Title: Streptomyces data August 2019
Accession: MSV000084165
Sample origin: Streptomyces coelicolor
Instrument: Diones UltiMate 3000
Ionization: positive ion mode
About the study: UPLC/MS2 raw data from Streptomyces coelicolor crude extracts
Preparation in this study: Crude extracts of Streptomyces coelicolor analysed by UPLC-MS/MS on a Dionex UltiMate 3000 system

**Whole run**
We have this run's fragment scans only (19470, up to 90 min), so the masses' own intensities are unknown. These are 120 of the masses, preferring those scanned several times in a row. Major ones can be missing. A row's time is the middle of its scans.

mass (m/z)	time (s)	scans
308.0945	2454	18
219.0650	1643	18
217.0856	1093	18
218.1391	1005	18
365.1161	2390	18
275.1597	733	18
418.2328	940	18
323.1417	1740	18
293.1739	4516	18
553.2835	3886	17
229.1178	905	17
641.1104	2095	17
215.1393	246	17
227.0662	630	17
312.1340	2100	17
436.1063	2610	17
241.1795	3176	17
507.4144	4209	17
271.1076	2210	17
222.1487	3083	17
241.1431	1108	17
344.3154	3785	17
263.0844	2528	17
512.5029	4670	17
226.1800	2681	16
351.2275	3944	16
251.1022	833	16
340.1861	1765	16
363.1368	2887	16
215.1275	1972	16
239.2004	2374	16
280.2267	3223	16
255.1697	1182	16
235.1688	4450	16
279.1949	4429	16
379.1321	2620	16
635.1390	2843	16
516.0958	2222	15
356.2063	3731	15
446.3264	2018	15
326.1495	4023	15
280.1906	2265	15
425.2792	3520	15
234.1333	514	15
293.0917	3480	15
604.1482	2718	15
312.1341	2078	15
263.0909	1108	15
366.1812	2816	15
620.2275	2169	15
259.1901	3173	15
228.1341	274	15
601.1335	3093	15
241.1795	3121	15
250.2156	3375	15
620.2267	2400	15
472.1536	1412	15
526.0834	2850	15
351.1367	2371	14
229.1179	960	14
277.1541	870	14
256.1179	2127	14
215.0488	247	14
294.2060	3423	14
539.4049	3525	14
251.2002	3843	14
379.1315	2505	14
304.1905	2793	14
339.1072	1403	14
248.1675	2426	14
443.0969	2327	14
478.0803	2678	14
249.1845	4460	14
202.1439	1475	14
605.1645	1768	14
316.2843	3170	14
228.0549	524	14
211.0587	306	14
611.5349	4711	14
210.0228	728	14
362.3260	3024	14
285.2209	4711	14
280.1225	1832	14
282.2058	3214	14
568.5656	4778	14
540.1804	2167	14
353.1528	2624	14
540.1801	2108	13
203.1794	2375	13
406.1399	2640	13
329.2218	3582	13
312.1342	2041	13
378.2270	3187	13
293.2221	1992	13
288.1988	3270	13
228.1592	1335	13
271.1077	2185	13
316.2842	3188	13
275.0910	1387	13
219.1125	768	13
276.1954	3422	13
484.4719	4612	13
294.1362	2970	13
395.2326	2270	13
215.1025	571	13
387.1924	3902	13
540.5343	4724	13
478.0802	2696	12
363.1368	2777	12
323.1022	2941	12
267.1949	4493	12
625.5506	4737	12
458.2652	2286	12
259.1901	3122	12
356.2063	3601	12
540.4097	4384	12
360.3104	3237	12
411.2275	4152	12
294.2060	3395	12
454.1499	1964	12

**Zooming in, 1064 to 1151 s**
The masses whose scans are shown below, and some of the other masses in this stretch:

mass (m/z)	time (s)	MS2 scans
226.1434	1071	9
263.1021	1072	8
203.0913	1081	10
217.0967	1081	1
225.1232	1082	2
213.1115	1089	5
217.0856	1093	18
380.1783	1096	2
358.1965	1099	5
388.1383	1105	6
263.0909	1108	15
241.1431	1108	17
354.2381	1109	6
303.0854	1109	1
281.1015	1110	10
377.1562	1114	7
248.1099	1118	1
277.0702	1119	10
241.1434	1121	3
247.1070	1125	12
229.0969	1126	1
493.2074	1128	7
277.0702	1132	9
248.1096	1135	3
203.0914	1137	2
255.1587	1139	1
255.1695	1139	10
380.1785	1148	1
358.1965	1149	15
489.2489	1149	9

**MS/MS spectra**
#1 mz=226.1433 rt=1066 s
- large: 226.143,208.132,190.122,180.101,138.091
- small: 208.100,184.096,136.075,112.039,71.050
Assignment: Likely formula C12H19NO3 ([M+H]+, ion C12H20NO3+). (p = 0.95).
Peaks:
226.143 precursor
208.132 C12H18NO2+ loss of H2O
190.122 C12H16NO+ loss of 2 H2O
184.096 C9H14NO3+ loss of C3H6
180.101 C10H14NO2+ loss of C2H6O
138.091 C8H12NO+ loss of C4H8O2
136.075 C8H10NO+ loss of C4H10O2
112.039 C5H6NO2+ loss of C7H14O
71.050 C4H7O+ loss of C8H13NO2

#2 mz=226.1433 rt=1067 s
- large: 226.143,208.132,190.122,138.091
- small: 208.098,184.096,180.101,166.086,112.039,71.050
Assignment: Likely formula C12H19NO3 ([M+H]+, ion C12H20NO3+). (p = 0.95).
Peaks:
226.143 precursor
208.132 C12H18NO2+ loss of H2O
190.122 C12H16NO+ loss of 2 H2O
184.096 C9H14NO3+ loss of C3H6
180.101 C10H14NO2+ loss of C2H6O
166.086 C9H12NO2+ loss of C3H8O
138.091 C8H12NO+ loss of C4H8O2
112.039 C5H6NO2+ loss of C7H14O
71.050 C4H7O+ loss of C8H13NO2

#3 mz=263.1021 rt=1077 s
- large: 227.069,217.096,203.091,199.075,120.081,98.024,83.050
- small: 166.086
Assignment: Likely formula C13H14N2O4 ([M+H]+, ion C13H15N2O4+). (p = 0.97). Likely class: Carboxylic acids and derivatives.
Candidates for C13H14N2O4 [M+H]+, with the chance of each:
NC(=O)C=CC(=O)NC(Cc1ccccc1)C(=O)O (in silico), p=16%
not listed, p=84%
Peaks:
217.096 C12H13N2O2+ loss of CH2O2
166.086 C9H12NO2+ loss of C4H3NO2
120.081 C8H10N+ loss of C5H5NO4
98.024 C4H4NO2+ loss of C9H11NO2
83.050 C5H7O+ loss of C8H8N2O3

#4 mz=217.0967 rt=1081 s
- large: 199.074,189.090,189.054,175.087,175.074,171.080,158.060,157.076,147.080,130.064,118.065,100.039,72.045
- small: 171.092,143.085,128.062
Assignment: Composition C12H13N2O2+; not identified further. (p = 1.00). Likely class: Indoles and derivatives.
Peaks:
175.087 C10H11N2O+ loss of C2H2O
175.074 C11H11O2+ loss of CH2N2
171.092 C11H11N2+ loss of CH2O2
158.060 C10H8NO+ loss of C2H5NO
157.076 C10H9N2+ loss of C2H4O2
147.080 C10H11O+ loss of C2H2N2O
143.085 C11H11+ loss of CH2N2O2
130.064 C9H8N+ loss of C3H5NO2
118.065 C8H8N+ loss of C4H5NO2
100.039 C4H6NO2+ loss of C8H7N
72.045 C3H6NO+ loss of C9H7NO

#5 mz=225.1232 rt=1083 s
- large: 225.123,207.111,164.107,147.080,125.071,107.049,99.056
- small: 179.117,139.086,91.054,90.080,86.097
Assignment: Likely formula C11H16N2O3 ([M+H]+, ion C11H17N2O3+). (p = 0.97).
Peaks:
225.123 precursor
207.111 C11H15N2O2+ loss of H2O
179.117 C10H15N2O+ loss of CH2O2
164.107 C10H14NO+ loss of CH3NO2
147.080 C10H11O+ loss of CH6N2O2
139.086 C7H11N2O+ loss of C4H6O2
125.071 C6H9N2O+ loss of C5H8O2
107.049 C7H7O+ loss of C4H10N2O2
99.056 C4H7N2O+ loss of C7H10O2
91.054 C7H7+ loss of C4H10N2O3
86.097 C5H12N+ loss of C6H5NO3

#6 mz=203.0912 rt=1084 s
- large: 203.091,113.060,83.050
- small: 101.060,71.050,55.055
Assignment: Likely formula C9H14O5 ([M+H]+, ion C9H15O5+). (p = 0.74). Likely class: Carboxylic acids and derivatives.
Candidates, with the chance of each:
CC(=O)OCC12COC(C)(OC1)OC2 as [M+H]+, p=14%
[3-(acetyloxymethyl)oxetan-3-yl]methyl acetate, CC(=O)OCC1(COC(C)=O)COC1 as [M+H]+, p=14%
CC(=O)OCC(CO)(CO)COC(C)=O as [M+H-H2O]+, p=10%
not listed, p=62%
Peaks:
203.091 precursor
113.060 C6H9O2+ loss of C3H6O3
101.060 C5H9O2+ loss of C4H6O3
83.050 C5H7O+ loss of C4H8O4
71.050 C4H7O+ loss of C5H8O4
55.055 C4H7+ loss of C5H8O5

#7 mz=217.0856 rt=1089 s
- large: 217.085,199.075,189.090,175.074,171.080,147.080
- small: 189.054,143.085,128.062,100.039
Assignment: Composition C13H13O3+; not identified further. (p = 1.00).
Peaks:
217.085 precursor
199.075 C13H11O2+ loss of H2O
189.090 C12H13O2+ loss of CO
189.054 C11H9O3+ loss of C2H4
175.074 C11H11O2+ loss of C2H2O
171.080 C12H11O+ loss of CH2O2
147.080 C10H11O+ loss of C3H2O2
143.085 C11H11+ loss of C2H2O3

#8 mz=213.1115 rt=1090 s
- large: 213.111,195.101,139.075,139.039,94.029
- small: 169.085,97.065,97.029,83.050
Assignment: Ion formula probably C11H17O4+. (p = 0.51).
Candidates for C11H16O4 [M+H]+, with the chance of each:
Germicidin N, CCc1c(O)cc(C(C)C(C)O)oc1=O, p=18%
Germicidin O, Cc1c(C(C)C(C)O)oc(=O)c(C)c1O, p=5%
not listed, p=77%
Peaks:
213.111 precursor
195.101 C11H15O3+ loss of H2O
169.085 C9H13O3+ loss of C2H4O
139.075 C8H11O2+ loss of C3H6O2
139.039 C7H7O3+ loss of C4H10O
97.065 C6H9O+ loss of C5H8O3
97.029 C5H5O2+ loss of C6H12O2
83.050 C5H7O+ loss of C6H10O3

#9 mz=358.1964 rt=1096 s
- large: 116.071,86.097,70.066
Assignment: Likely formula C16H27N3O6 ([M+H]+, ion C16H28N3O6+). (p = 0.97).
Candidates for C16H27N3O6 [M+H]+, with the chance of each:
CCC(C)C(NC(=O)C(CO)NC(C)=O)C(=O)N1CCCC1C(=O)O (in silico), p=12%
not listed, p=88%
Peaks:
116.071 C5H10NO2+
86.097 C5H12N+
70.066 C4H8N+

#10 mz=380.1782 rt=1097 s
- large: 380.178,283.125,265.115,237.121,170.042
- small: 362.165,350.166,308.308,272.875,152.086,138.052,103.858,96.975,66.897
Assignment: Likely formula C16H27N3O6 ([M+Na]+, ion C16H27N3NaO6+). (p = 0.98).
Peaks:
380.178 precursor
350.166 C15H25N3NaO5+ loss of CH2O
283.125 C11H20N2NaO5+ loss of C5H7NO
265.115 C11H18N2NaO4+ loss of C5H9NO2
237.121 C10H18N2NaO3+ loss of C6H9NO3
170.042 C5H9NNaO4+
138.052 C5H9NNaO2+

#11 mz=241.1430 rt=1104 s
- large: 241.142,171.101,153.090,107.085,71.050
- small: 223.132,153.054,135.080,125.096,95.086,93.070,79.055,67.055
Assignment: Likely formula C13H20O4 ([M+H]+, ion C13H21O4+). (p = 0.89).
Peaks:
241.142 precursor
223.132 C13H19O3+ loss of H2O
171.101 C9H15O3+ loss of C4H6O
153.090 C9H13O2+ loss of C4H8O2
153.054 C8H9O3+ loss of C5H12O
135.080 C9H11O+ loss of C4H10O3
125.096 C8H13O+ loss of C5H8O3
107.085 C8H11+ loss of C5H10O4
95.086 C7H11+ loss of C6H10O4
93.070 C7H9+ loss of C6H12O4
79.055 C6H7+ loss of C7H14O4
71.050 C4H7O+ loss of C9H14O3
67.055 C5H7+ loss of C8H14O4

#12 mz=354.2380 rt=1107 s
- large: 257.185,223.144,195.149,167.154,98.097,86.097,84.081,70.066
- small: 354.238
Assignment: Likely formula C18H31N3O4 ([M+H]+, ion C18H32N3O4+). (p = 0.94).
Peaks:
354.238 precursor
257.185 C13H25N2O3+ loss of C5H7NO
223.144 C12H19N2O2+ loss of C6H13NO2
195.149 C11H19N2O+ loss of C7H13NO3
167.154 C10H19N2+ loss of C8H13NO4
98.097 C6H12N+
86.097 C5H12N+
84.081 C5H10N+
70.066 C4H8N+

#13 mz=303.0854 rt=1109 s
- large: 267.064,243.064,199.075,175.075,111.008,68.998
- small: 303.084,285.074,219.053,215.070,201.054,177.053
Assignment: Likely formula C16H14O6 ([M+H]+, ion C16H15O6+). (p = 0.98).
Candidates for C16H14O6 [M+H]+, with the chance of each:
CC1(O)CC(=O)c2c(Cc3cc(O)cc(=O)o3)cccc2O1, p=16%
EM18, CC1(O)CC(=O)c2c(O)cccc2C1c1cc(=O)cc(O)o1, p=14%
Mutactin, Cc1cc(O)c2c(c1-c1cc(=O)cc(O)o1)CC(O)CC2=O, p=5%
Cc1cccc2c1C(=O)CC(O)(Cc1cc(=O)cc(O)o1)O2 (in silico), p=3%
not listed, p=62%
Peaks:
303.084 precursor
285.074 C16H13O5+ loss of H2O
267.064 C16H11O4+ loss of 2 H2O
243.064 C14H11O4+ loss of C2H4O2
215.070 C13H11O3+ loss of C3H4O3
201.054 C12H9O3+ loss of C4H6O3
199.075 C13H11O2+ loss of C3H4O4
177.053 C10H9O3+ loss of C6H6O3
175.075 C11H11O2+ loss of C5H4O4
111.008 C5H3O3+ loss of C11H12O3
68.998 C3HO2+

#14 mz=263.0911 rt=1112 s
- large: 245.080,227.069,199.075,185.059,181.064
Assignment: Composition C14H15O5+; not identified further. (p = 0.99).
Peaks:
245.080 C14H13O4+ loss of H2O
227.069 C14H11O3+ loss of 2 H2O
199.075 C13H11O2+ loss of CH2O2 + H2O
185.059 C12H9O2+ loss of C2H6O3
181.064 C13H9O+

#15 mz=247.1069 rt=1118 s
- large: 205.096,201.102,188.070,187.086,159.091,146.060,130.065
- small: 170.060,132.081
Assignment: C13H14N2O3, seen as [M+H]+. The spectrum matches N-Acetyltryptophan, CC(O)=NC(Cc1c[nH]c2ccccc12)C(=O)O (MSI level 2).
Peaks:
205.096 C11H13N2O2+ loss of C2H2O
201.102 C12H13N2O+ loss of CH2O2
188.070 C11H10NO2+ loss of C2H5NO
187.086 C11H11N2O+ loss of C2H4O2
170.060 C11H8NO+ loss of C2H7NO2
159.091 C10H11N2+ tryptophan immonium
146.060 C9H8NO+ loss of C4H7NO2
132.081 C9H10N+ loss of C4H5NO3
130.065 C9H8N+ indolylmethyl (quinolinium)

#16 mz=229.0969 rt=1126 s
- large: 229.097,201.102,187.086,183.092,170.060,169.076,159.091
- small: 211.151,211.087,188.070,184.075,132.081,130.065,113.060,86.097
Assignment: Composition C13H13N2O2+; not identified further. (p = 1.00). Likely class: Carboxylic acids and derivatives.
Peaks:
229.097 precursor
211.087 C13H11N2O+ loss of H2O
201.102 C12H13N2O+ loss of CO
188.070 C11H10NO2+ loss of C2H3N
187.086 C11H11N2O+ loss of C2H2O
184.075 C12H10NO+ loss of CH3NO
183.092 C12H11N2+ loss of CH2O2
170.060 C11H8NO+ loss of C2H5NO
169.076 C11H9N2+ loss of C2H4O2
159.091 C10H11N2+ loss of C3H2O2
132.081 C9H10N+ loss of C4H3NO2
130.065 C9H8N+ loss of C4H5NO2
113.060 C6H9O2+ loss of C7H4N2

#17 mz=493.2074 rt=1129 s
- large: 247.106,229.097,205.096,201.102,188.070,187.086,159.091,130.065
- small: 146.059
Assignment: Composition C26H29N4O6+; not identified further. (p = 0.98).
Peaks:
247.106 C13H15N2O3+
229.097 C13H13N2O2+
205.096 C11H13N2O2+
201.102 C12H13N2O+
188.070 C11H10NO2+
187.086 C11H11N2O+
159.091 C10H11N2+
146.059 C9H8NO+
130.065 C9H8N+

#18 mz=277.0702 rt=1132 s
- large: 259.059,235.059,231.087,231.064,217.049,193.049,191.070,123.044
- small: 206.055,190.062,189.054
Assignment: Likely formula C14H12O6 ([M+H]+, ion C14H13O6+). (p = 0.99).
Candidates for C14H12O6 [M+H]+, with the chance of each:
CC(=O)c1c(O)cc(O)cc1Cc1cc(O)cc(=O)o1, p=24%
not listed, p=76%
Peaks:
259.059 C14H11O5+ loss of H2O
235.059 C12H11O5+ loss of C2H2O
231.064 C13H11O4+ loss of CH2O2
217.049 C12H9O4+ loss of C2H4O2
193.049 C10H9O4+ loss of C4H4O2
191.070 C11H11O3+ loss of C3H2O3
189.054 C11H9O3+ loss of C3H4O3
123.044 C7H7O2+ loss of C7H6O4

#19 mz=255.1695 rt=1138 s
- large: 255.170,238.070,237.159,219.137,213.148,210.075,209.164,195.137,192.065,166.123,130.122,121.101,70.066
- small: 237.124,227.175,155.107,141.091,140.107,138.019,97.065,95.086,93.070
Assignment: Likely formula C13H22N2O3 ([M+H]+, ion C13H23N2O3+). (p = 0.86).
Peaks:
255.170 precursor
237.159 C13H21N2O2+ loss of H2O
227.175 C12H23N2O2+ loss of CO
213.148 C12H21O3+ loss of CH2N2
209.164 C12H21N2O+ loss of CH2O2
195.137 C12H19O2+ loss of CH4N2O
166.123 C10H16NO+ loss of C3H7NO2
155.107 C9H15O2+ loss of C4H8N2O
141.091 C8H13O2+ loss of C5H10N2O
140.107 C8H14NO+ loss of C5H9NO2
138.019 C6H4NO3+
130.122 C7H16NO+ loss of C6H7NO2
121.101 C9H13+ loss of C4H10N2O3
97.065 C6H9O+ loss of C7H14N2O2
95.086 C7H11+ loss of C6H12N2O3
93.070 C7H9+ loss of C6H14N2O3
70.066 C4H8N+ loss of C9H15NO3

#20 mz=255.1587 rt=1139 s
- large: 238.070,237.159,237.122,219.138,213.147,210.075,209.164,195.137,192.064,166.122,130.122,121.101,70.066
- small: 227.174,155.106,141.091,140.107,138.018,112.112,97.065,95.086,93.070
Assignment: Precursor loses 2 H2O to 219.138, C2H2O to 213.147, C2H4O2 to 195.137. Low-mass fragments fit 121.101 C9H13+, 112.112 C7H14N+, 97.065 C6H9O+, 95.086 C7H11+, 70.066 C4H8N+.

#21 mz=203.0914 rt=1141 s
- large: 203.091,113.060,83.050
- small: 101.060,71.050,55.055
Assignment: Likely formula C9H14O5 ([M+H]+, ion C9H15O5+). (p = 0.74).
Candidates, with the chance of each:
CC(=O)OCC12COC(C)(OC1)OC2 as [M+H]+, p=14%
[3-(acetyloxymethyl)oxetan-3-yl]methyl acetate, CC(=O)OCC1(COC(C)=O)COC1 as [M+H]+, p=14%
CC(=O)OCC(CO)(CO)COC(C)=O as [M+H-H2O]+, p=10%
not listed, p=62%
Peaks:
203.091 precursor
113.060 C6H9O2+ loss of C3H6O3
101.060 C5H9O2+ loss of C4H6O3
83.050 C5H7O+ loss of C4H8O4
71.050 C4H7O+ loss of C5H8O4
55.055 C4H7+ loss of C5H8O5

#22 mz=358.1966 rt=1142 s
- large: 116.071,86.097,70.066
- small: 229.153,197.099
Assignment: Likely formula C16H27N3O6 ([M+H]+, ion C16H28N3O6+). (p = 0.97). Likely class: Carboxylic acids and derivatives.
Candidates for C16H27N3O6 [M+H]+, with the chance of each:
CCC(C)C(NC(=O)C(CO)NC(C)=O)C(=O)N1CCCC1C(=O)O (in silico), p=12%
not listed, p=88%
Peaks:
229.153 C11H21N2O3+ loss of C5H7NO3
116.071 C5H10NO2+
86.097 C5H12N+
70.066 C4H8N+

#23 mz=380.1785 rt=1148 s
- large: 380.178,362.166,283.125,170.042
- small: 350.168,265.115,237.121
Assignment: Likely formula C16H27N3O6 ([M+Na]+, ion C16H27N3NaO6+). (p = 0.99).
Peaks:
380.178 precursor
362.166 C16H25N3NaO5+ loss of H2O
350.168 C15H25N3NaO5+ loss of CH2O
283.125 C11H20N2NaO5+ loss of C5H7NO
265.115 C11H18N2NaO4+ loss of C5H9NO2
237.121 C10H18N2NaO3+ loss of C6H9NO3
170.042 C5H9NNaO4+

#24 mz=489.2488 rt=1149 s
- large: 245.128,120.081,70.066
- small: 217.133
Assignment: Composition C28H33N4O4+; not identified further. (p = 1.00).
Peaks:
245.128 C14H17N2O2+
217.133 C13H17N2O+
120.081 C8H10N+
70.066 C4H8N+

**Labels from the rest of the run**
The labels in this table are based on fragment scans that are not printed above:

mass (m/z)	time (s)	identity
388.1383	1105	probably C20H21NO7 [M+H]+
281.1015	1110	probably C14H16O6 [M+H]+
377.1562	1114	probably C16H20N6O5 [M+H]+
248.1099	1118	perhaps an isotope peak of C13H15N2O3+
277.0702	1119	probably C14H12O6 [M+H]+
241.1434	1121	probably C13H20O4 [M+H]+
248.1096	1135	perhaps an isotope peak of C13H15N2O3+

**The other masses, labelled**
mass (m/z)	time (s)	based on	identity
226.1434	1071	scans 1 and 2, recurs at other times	probably C12H19NO3 [M+H]+ (perhaps background, or a peak's tail)
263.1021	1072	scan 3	probably C13H14N2O4 [M+H]+
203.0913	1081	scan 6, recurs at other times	probably C9H14O5 [M+H]+ (perhaps background, or a peak's tail)
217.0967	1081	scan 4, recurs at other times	C12H13N2O2+ (perhaps background, or a peak's tail)
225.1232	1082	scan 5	probably C11H16N2O3 [M+H]+
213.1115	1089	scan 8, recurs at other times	tentatively C11H17O4+ (perhaps background, or a peak's tail)
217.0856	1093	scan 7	C13H13O3+
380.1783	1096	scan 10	probably C16H27N3O6 [M+Na]+
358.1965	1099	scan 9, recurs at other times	probably C16H27N3O6 [M+H]+ (perhaps background, or a peak's tail)
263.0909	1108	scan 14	C14H15O5+
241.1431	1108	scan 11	probably C13H20O4 [M+H]+
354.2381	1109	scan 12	probably C18H31N3O4 [M+H]+
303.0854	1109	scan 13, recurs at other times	probably C16H14O6 [M+H]+ (perhaps background, or a peak's tail)
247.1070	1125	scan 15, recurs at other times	putatively N-Acetyltryptophan, C13H14N2O3 [M+H]+ (perhaps background, or a peak's tail)
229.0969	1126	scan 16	C13H13N2O2+
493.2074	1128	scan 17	C26H29N4O6+
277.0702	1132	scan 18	probably C14H12O6 [M+H]+
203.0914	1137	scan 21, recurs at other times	probably C9H14O5 [M+H]+ (perhaps background, or a peak's tail)
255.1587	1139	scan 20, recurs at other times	not assigned (perhaps background, or a peak's tail)
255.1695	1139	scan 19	probably C13H22N2O3 [M+H]+
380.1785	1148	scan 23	probably C16H27N3O6 [M+Na]+
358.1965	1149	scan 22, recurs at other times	probably C16H27N3O6 [M+H]+ (perhaps background, or a peak's tail)
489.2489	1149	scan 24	C28H33N4O4+